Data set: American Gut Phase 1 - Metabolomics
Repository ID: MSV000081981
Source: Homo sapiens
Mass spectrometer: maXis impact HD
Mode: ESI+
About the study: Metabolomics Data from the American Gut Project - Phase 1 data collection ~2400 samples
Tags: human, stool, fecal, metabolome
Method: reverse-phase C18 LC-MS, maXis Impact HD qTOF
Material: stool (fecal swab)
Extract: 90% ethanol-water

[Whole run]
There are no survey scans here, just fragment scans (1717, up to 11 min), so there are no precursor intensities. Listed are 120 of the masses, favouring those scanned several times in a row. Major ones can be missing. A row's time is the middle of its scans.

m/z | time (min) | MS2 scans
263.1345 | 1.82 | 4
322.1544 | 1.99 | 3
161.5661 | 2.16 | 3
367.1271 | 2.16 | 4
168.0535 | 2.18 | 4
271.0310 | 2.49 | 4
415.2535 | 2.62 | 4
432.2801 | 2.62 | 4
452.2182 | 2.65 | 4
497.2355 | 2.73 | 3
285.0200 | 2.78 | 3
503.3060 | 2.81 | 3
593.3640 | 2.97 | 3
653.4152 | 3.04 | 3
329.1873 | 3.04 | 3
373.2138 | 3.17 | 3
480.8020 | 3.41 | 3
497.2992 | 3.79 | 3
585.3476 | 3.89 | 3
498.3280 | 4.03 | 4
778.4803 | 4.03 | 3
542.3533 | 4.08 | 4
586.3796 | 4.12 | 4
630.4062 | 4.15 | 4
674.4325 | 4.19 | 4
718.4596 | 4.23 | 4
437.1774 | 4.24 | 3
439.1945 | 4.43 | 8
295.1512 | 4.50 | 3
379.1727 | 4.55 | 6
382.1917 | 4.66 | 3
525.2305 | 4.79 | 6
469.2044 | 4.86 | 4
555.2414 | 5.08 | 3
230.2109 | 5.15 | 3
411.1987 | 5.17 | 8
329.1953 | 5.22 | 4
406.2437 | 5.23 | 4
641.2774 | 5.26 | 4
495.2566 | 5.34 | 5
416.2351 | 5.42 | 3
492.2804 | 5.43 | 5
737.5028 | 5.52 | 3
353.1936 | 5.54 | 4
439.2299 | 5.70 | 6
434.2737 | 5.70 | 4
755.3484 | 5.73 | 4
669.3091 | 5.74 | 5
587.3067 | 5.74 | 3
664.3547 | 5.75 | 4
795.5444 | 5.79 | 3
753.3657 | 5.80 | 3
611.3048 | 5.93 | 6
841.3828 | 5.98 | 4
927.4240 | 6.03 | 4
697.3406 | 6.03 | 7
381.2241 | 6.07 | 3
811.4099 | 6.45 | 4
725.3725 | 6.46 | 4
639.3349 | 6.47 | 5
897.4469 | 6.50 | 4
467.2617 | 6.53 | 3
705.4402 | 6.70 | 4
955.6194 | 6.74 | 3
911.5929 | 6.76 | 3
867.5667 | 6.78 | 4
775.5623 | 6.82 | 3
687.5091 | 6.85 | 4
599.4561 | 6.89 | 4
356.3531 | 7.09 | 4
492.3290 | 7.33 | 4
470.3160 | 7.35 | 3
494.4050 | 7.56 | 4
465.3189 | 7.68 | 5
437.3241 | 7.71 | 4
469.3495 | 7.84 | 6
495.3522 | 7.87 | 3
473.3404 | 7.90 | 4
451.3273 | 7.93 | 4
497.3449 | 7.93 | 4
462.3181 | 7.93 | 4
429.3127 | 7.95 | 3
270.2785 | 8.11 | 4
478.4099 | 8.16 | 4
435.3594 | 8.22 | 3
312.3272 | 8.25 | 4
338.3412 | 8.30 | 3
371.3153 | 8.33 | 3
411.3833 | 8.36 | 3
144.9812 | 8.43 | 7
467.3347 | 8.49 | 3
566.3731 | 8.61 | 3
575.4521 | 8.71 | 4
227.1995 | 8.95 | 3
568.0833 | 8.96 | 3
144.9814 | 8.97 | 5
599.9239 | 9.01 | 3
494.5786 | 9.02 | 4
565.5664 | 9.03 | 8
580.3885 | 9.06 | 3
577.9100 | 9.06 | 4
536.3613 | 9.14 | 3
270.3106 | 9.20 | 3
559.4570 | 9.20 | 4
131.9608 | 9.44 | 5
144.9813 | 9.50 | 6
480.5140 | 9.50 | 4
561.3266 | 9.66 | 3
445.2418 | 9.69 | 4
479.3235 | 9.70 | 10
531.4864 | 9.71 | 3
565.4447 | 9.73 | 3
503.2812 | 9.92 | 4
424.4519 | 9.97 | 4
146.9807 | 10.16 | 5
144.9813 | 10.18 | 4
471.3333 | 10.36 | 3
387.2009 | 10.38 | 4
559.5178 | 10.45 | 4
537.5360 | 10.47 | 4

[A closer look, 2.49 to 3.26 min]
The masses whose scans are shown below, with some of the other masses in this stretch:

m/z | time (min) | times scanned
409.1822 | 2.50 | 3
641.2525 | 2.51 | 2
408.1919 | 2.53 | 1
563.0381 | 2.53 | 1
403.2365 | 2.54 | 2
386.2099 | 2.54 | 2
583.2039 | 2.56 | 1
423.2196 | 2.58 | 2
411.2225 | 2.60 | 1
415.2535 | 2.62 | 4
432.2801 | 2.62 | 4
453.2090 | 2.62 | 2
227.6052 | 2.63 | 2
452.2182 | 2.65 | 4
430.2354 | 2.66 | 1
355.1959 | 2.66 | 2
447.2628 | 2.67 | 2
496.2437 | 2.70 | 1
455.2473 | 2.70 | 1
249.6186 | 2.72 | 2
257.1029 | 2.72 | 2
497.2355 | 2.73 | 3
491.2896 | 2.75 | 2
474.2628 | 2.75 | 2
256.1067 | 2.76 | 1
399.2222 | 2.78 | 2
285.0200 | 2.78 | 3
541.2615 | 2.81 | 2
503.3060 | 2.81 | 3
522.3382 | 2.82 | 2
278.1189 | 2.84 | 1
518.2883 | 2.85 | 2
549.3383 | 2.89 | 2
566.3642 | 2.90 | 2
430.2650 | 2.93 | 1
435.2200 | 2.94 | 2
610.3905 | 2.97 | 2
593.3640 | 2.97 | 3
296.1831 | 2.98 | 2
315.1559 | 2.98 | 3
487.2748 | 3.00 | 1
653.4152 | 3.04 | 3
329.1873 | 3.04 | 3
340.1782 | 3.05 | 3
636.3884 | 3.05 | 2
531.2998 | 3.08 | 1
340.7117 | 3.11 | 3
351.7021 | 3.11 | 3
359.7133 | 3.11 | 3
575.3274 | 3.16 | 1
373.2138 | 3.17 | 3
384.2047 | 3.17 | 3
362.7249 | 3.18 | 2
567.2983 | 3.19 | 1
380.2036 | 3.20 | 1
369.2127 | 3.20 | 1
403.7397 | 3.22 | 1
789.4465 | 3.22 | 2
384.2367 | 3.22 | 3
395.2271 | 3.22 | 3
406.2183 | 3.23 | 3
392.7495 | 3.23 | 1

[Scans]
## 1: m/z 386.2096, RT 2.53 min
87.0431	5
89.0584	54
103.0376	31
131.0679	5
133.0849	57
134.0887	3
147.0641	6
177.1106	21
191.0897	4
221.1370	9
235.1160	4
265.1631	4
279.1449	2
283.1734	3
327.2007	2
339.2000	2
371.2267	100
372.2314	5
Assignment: Probably not a sample metabolite as such: magnesium adduct ion, MgC13H34N2O9+.

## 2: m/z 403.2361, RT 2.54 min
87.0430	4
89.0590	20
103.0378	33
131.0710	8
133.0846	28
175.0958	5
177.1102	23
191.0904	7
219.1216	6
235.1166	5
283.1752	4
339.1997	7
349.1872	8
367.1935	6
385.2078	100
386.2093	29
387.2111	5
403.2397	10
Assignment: Probably not a sample metabolite as such: magnesium adduct ion, MgC14H36N4O6Na+.

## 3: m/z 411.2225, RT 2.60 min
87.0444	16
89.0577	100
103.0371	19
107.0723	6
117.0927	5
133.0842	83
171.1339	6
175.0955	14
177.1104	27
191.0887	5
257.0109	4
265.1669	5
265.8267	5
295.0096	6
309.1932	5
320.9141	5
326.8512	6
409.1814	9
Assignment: Best ion formula, uncertain: C18H35O10+. This scan alone may not settle the call. Much of the strong signal is not assigned to this ion.

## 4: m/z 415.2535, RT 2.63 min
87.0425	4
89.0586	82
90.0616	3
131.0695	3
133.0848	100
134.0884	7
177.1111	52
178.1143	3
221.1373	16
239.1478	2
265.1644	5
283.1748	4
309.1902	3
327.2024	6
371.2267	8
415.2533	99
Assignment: [M+H]+, C18H38O10, OCCOCCOCCOCCOCCOCCOCCOCCOCCO, Nonaethylene glycol [level 2].
Peak formulas, by exact mass:
- 89.0586 C4H9O2+
- 131.0695 C6H11O3+
- 133.0848 C6H13O3+
- 221.1373 C10H21O5+
- 239.1478 C10H23O6+
- 265.1644 C12H25O6+
- 283.1748 C12H27O7+
- 309.1902 C14H29O7+
- 327.2024 C14H31O8+ (loss of C4H8O2)
- 371.2267 C16H35O9+ (loss of C2H4O)
- 415.2533 precursor

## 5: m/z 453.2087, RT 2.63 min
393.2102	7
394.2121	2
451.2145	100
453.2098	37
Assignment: Appears at about the same time as scan 4, and the two masses fit one molecule, C18H38O10, as [M+H]+ there and [M+K]+ here. So this ion is probably C18H38KO10+.

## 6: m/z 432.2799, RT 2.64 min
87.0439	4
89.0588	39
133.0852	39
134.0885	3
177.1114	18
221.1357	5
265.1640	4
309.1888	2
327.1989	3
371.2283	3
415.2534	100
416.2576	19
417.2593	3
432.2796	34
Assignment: Elutes with scan 4, and together they fit one molecule, C18H38O10, as [M+H]+ there and [M+NH4]+ here. Likely Nonaethylene glycol, OCCOCCOCCOCCOCCOCCOCCOCCOCCO (C18H38O10, [M+NH4]+). Class: Organooxygen compounds.
Peak formulas, by exact mass:
- 89.0588 C4H9O2+
- 133.0852 C6H13O3+
- 415.2534 C18H39O10+ (loss of NH3)
- 432.2796 precursor
Structure candidates for C18H38O10 [M+NH4]+, most likely first:
- Nonaethylene glycol, OCCOCCOCCOCCOCCOCCOCCOCCOCCO 0.87
- something else 0.13

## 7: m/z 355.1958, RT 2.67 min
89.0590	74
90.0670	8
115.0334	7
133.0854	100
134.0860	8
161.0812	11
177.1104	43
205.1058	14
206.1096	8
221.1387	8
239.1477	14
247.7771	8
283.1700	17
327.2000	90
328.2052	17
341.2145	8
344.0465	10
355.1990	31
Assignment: Ion C15H31O9+, likely [M+H]+ of C15H30O9; structure open.
Peak formulas, by exact mass:
- 89.0590 C4H9O2+
- 133.0854 C6H13O3+
- 161.0812 C7H13O4+
- 205.1058 C9H17O5+
- 221.1387 C10H21O5+
- 239.1477 C10H23O6+
- 327.2000 C14H31O8+ (loss of CO)
- 355.1990 precursor
Structure candidates for C15H30O9 [M+H]+, most likely first:
- O=COCCOCCOCCOCCOCCOCCOCCO (in silico) 0.19
- something else 0.81

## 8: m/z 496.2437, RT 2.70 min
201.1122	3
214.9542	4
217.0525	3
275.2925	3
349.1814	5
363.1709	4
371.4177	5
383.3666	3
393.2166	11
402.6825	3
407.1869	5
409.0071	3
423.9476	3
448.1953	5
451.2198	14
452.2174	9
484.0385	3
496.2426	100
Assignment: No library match. Tentative formulas, best first: C27H34N3O6+, score 0.10. Precursor loses CH3NO to 451.2198.

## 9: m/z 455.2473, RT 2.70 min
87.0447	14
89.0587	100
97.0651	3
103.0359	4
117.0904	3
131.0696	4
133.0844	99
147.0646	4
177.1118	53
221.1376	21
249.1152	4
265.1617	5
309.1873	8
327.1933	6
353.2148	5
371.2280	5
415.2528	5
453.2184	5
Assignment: Best ion formula, uncertain: C20H39O11+. This scan alone may not settle the call.
Peak formulas, by exact mass:
- 87.0447 C4H7O2+
- 89.0587 C4H9O2+
- 221.1376 C10H21O5+
- 353.2148 C16H33O8+
- 371.2280 C16H35O9+ (loss of C4H4O2)

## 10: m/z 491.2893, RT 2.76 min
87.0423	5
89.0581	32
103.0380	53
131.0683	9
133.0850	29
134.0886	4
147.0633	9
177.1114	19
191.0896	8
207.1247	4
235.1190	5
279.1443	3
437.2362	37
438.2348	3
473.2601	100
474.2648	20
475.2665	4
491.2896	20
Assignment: Best ion formula, uncertain: C28H44O5P+. The call may need more than this one scan.

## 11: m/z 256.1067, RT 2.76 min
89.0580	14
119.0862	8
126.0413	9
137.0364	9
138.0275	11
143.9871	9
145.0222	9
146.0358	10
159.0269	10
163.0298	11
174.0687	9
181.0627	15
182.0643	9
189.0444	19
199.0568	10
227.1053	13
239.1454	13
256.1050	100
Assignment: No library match. No confident formula. By mass alone: 119.0862 C9H11+.

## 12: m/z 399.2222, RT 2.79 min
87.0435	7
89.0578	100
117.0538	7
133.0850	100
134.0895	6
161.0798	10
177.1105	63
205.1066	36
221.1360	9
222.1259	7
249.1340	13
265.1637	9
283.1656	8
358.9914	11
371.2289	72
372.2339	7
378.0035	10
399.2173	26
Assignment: Ion C17H35O10+, likely [M+H]+ of C17H34O10; structure open. This scan alone may not settle the call.
Peak formulas, by exact mass:
- 87.0435 C4H7O2+
- 117.0538 C5H9O3+
- 133.0850 C6H13O3+
- 161.0798 C7H13O4+
- 205.1066 C9H17O5+
- 249.1340 C11H21O6+
- 265.1637 C12H25O6+
- 371.2289 C16H35O9+ (loss of CO)
- 399.2173 precursor
Structure candidates for C17H34O10 [M+H]+, most likely first:
- O=C(O)CCOCCOCCOCCOCCOCCOCCOCCO 0.31
- COC(=O)COCCOCCOCCOCCOCCOCCOCCO 0.03
- something else 0.66

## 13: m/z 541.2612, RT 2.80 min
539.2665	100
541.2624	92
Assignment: Best ion formula, uncertain: C22H46KO12+. This ion alone may not settle the call.

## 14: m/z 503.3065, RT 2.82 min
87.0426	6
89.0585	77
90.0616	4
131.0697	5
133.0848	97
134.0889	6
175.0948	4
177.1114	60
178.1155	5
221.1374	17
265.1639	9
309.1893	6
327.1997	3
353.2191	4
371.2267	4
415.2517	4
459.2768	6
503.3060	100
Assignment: Putatively undecaethylene glycol (C22H46O12, [M+H]+): OCCOCCOCCOCCOCCOCCOCCOCCOCCOCCOCCO.
Peak formulas, by exact mass:
- 131.0697 C6H11O3+
- 133.0848 C6H13O3+
- 221.1374 C10H21O5+
- 265.1639 C12H25O6+
- 327.1997 C14H31O8+
- 503.3060 precursor

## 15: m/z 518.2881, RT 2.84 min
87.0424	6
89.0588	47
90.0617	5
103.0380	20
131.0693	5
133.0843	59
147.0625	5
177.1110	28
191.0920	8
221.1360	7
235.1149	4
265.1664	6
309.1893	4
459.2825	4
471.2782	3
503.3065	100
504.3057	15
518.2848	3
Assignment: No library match. No confident formula. By mass alone: 103.0380 C4H7O3+, 89.0588 C4H9O2+.

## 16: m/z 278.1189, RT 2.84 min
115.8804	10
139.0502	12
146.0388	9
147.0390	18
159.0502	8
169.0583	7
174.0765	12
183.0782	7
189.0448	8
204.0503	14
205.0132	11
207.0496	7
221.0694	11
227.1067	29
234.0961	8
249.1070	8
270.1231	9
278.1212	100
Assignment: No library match. No confident formula.

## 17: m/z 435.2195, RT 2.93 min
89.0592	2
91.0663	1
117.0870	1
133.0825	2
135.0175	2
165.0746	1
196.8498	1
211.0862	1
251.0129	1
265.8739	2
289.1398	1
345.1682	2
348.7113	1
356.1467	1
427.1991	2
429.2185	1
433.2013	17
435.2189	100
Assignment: Best ion formula, uncertain: C18H36NaO10+. This ion alone may not settle the call.

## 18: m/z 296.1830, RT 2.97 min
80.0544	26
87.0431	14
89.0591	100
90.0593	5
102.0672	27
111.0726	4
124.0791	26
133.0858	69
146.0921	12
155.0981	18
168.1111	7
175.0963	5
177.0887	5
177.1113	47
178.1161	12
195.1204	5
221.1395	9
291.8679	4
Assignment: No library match. No confident formula. By mass alone: 89.0591 C4H9O2+, 87.0431 C4H7O2+.

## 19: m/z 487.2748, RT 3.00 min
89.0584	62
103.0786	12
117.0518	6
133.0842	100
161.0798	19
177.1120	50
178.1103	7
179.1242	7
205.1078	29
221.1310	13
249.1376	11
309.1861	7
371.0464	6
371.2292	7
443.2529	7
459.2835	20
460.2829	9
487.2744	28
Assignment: Ion C21H43O12+, likely [M+H]+ of C21H42O12; structure open.

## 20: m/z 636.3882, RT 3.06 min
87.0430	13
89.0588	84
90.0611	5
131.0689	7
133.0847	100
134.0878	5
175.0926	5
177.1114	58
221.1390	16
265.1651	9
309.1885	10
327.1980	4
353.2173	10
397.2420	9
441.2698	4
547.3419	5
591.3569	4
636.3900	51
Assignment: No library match. No confident formula. By mass alone: 89.0588 C4H9O2+, 87.0430 C4H7O2+.

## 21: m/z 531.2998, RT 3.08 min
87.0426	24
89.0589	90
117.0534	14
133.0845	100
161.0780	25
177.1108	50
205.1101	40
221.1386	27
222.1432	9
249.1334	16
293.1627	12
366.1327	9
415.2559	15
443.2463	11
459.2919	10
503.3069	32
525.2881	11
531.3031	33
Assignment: Best ion formula, uncertain: C23H47O13+. This scan alone may not settle the call.

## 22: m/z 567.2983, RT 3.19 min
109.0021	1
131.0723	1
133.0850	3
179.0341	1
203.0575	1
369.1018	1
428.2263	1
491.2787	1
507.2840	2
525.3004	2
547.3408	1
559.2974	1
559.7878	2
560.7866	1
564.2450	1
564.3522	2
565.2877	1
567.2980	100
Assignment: The ion is C24H48NaO13+. This ion alone may not settle the call.

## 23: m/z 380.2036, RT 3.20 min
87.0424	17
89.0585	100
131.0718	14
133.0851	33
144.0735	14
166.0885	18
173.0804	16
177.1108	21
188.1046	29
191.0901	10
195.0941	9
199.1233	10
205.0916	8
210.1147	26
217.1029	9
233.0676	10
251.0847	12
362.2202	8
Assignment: Probably not a sample metabolite as such: magnesium adduct ion, MgC17H30N3O5+.

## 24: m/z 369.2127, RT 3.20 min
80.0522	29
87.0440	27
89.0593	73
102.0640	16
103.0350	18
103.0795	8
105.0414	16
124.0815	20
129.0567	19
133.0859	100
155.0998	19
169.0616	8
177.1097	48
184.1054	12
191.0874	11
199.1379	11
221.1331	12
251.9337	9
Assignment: Best ion formula, uncertain: C16H33O9+. This scan alone may not settle the call. Much of the strong signal is not assigned to this ion.

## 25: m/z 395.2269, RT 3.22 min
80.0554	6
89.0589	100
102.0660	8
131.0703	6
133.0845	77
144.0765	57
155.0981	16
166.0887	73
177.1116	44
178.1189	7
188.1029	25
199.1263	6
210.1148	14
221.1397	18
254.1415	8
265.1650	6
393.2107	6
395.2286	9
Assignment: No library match. No confident formula. By mass alone: 131.0703 C6H11O3+, 89.0589 C4H9O2+.

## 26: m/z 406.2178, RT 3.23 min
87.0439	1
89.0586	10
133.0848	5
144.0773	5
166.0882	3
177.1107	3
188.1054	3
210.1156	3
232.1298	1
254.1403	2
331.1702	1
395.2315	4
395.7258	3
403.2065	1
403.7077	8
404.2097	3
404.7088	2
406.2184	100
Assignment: Probably not a sample metabolite as such: magnesium adduct ion, MgC16H35N4O4Cl+.

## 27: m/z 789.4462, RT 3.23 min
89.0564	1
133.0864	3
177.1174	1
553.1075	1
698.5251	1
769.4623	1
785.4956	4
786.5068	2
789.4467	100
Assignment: Best ion formula, uncertain: C34H70NaO18+. This ion alone may not settle the call.

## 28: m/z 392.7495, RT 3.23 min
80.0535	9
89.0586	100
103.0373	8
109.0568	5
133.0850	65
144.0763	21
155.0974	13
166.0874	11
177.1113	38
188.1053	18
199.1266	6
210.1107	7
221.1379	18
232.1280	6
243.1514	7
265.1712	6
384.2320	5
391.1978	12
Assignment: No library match. No confident formula. By mass alone: 144.0763 C5H10N3O2+, 89.0586 C4H9O2+.

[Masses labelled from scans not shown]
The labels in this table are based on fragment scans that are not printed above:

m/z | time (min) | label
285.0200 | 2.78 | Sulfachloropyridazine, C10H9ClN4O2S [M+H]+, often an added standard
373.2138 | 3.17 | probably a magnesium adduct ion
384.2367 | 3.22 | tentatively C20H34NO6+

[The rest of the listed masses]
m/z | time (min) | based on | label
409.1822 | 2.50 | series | likely a PEG-type polymer or detergent, one of a series 44.026 Da apart in neutral mass
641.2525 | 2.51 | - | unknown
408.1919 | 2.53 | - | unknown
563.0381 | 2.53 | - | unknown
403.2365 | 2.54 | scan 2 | probably a magnesium adduct ion, in a PEG-type series, so probably a contaminant
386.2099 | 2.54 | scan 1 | probably a magnesium adduct ion, in a PEG-type series, so probably a contaminant
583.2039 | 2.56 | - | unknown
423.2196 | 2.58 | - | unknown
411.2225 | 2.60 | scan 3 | tentatively C18H35O10+ (the spectrum may be mixed)
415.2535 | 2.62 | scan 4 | putatively Nonaethylene glycol, C18H38O10 [M+H]+, usually a lab contaminant
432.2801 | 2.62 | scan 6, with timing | probably [M+NH4]+ of the molecule that gives 415.2535 (putatively Nonaethylene glycol), usually a lab contaminant
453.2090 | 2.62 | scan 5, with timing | probably [M+K]+ of the molecule that gives 415.2535 (putatively Nonaethylene glycol), usually a lab contaminant
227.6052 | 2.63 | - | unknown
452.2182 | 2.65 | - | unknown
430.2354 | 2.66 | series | likely a PEG-type polymer or detergent, one of a series 44.026 Da apart in neutral mass
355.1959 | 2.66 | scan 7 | probably C15H30O9 [M+H]+
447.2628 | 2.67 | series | likely a PEG-type polymer or detergent, one of a series 44.026 Da apart in neutral mass
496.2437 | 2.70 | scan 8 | unknown
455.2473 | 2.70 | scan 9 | tentatively C20H39O11+
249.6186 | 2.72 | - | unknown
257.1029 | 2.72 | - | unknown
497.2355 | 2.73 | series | likely a PEG-type polymer or detergent, one of a series 44.026 Da apart in neutral mass
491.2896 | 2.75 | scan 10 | tentatively C28H44O5P+, in a PEG-type series, so probably a contaminant
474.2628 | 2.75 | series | likely a PEG-type polymer or detergent, one of a series 44.026 Da apart in neutral mass
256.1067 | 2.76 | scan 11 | unknown
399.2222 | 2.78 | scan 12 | probably C17H34O10 [M+H]+
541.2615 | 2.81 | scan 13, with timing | probably [M+K]+ of the molecule that gives 503.3060 (putatively undecaethylene glycol), usually a lab contaminant
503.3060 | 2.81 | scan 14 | putatively undecaethylene glycol, C22H46O12 [M+H]+, usually a lab contaminant
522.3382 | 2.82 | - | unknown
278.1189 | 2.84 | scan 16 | unknown
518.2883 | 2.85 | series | likely a PEG-type polymer or detergent, one of a series 44.026 Da apart in neutral mass
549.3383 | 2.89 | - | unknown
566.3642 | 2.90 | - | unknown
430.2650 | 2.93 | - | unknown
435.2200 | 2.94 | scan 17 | tentatively C18H36NaO10+
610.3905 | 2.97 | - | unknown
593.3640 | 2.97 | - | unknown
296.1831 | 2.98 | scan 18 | unknown
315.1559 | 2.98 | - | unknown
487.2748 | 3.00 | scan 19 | probably C21H42O12 [M+H]+
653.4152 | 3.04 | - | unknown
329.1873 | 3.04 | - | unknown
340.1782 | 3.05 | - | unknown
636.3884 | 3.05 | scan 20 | unknown
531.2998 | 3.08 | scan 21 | tentatively C23H47O13+
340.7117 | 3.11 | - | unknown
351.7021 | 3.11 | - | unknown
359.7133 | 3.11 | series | likely a PEG-type polymer or detergent, one of a series 44.026 Da apart in neutral mass
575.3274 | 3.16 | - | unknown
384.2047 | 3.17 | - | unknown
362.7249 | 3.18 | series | likely a PEG-type polymer or detergent, one of a series 44.026 Da apart in neutral mass
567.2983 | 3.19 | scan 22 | probably C24H48NaO13+
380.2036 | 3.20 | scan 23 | probably a magnesium adduct ion, in a PEG-type series, so probably a contaminant
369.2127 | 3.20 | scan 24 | tentatively C16H33O9+ (the spectrum may be mixed), in a PEG-type series, so probably a contaminant
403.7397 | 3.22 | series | likely a PEG-type polymer or detergent, one of a series 44.026 Da apart in neutral mass
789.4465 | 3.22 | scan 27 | tentatively C34H70NaO18+
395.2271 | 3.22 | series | likely a PEG-type polymer or detergent, one of a series 44.026 Da apart in neutral mass
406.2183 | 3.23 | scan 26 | probably a magnesium adduct ion
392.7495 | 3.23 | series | likely a PEG-type polymer or detergent, one of a series 44.026 Da apart in neutral mass

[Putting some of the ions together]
- At 2.62 min, 3 masses probably come from one molecule, putatively Nonaethylene glycol (C18H38O10), usually a lab contaminant: 415.2535 [M+H]+, 432.2801 [M+NH4]+ and 453.2090 [M+K]+.
- At 2.81 min, 2 masses probably come from one molecule, putatively undecaethylene glycol (C22H46O12), usually a lab contaminant: 503.3060 [M+H]+ and 541.2615 [M+K]+.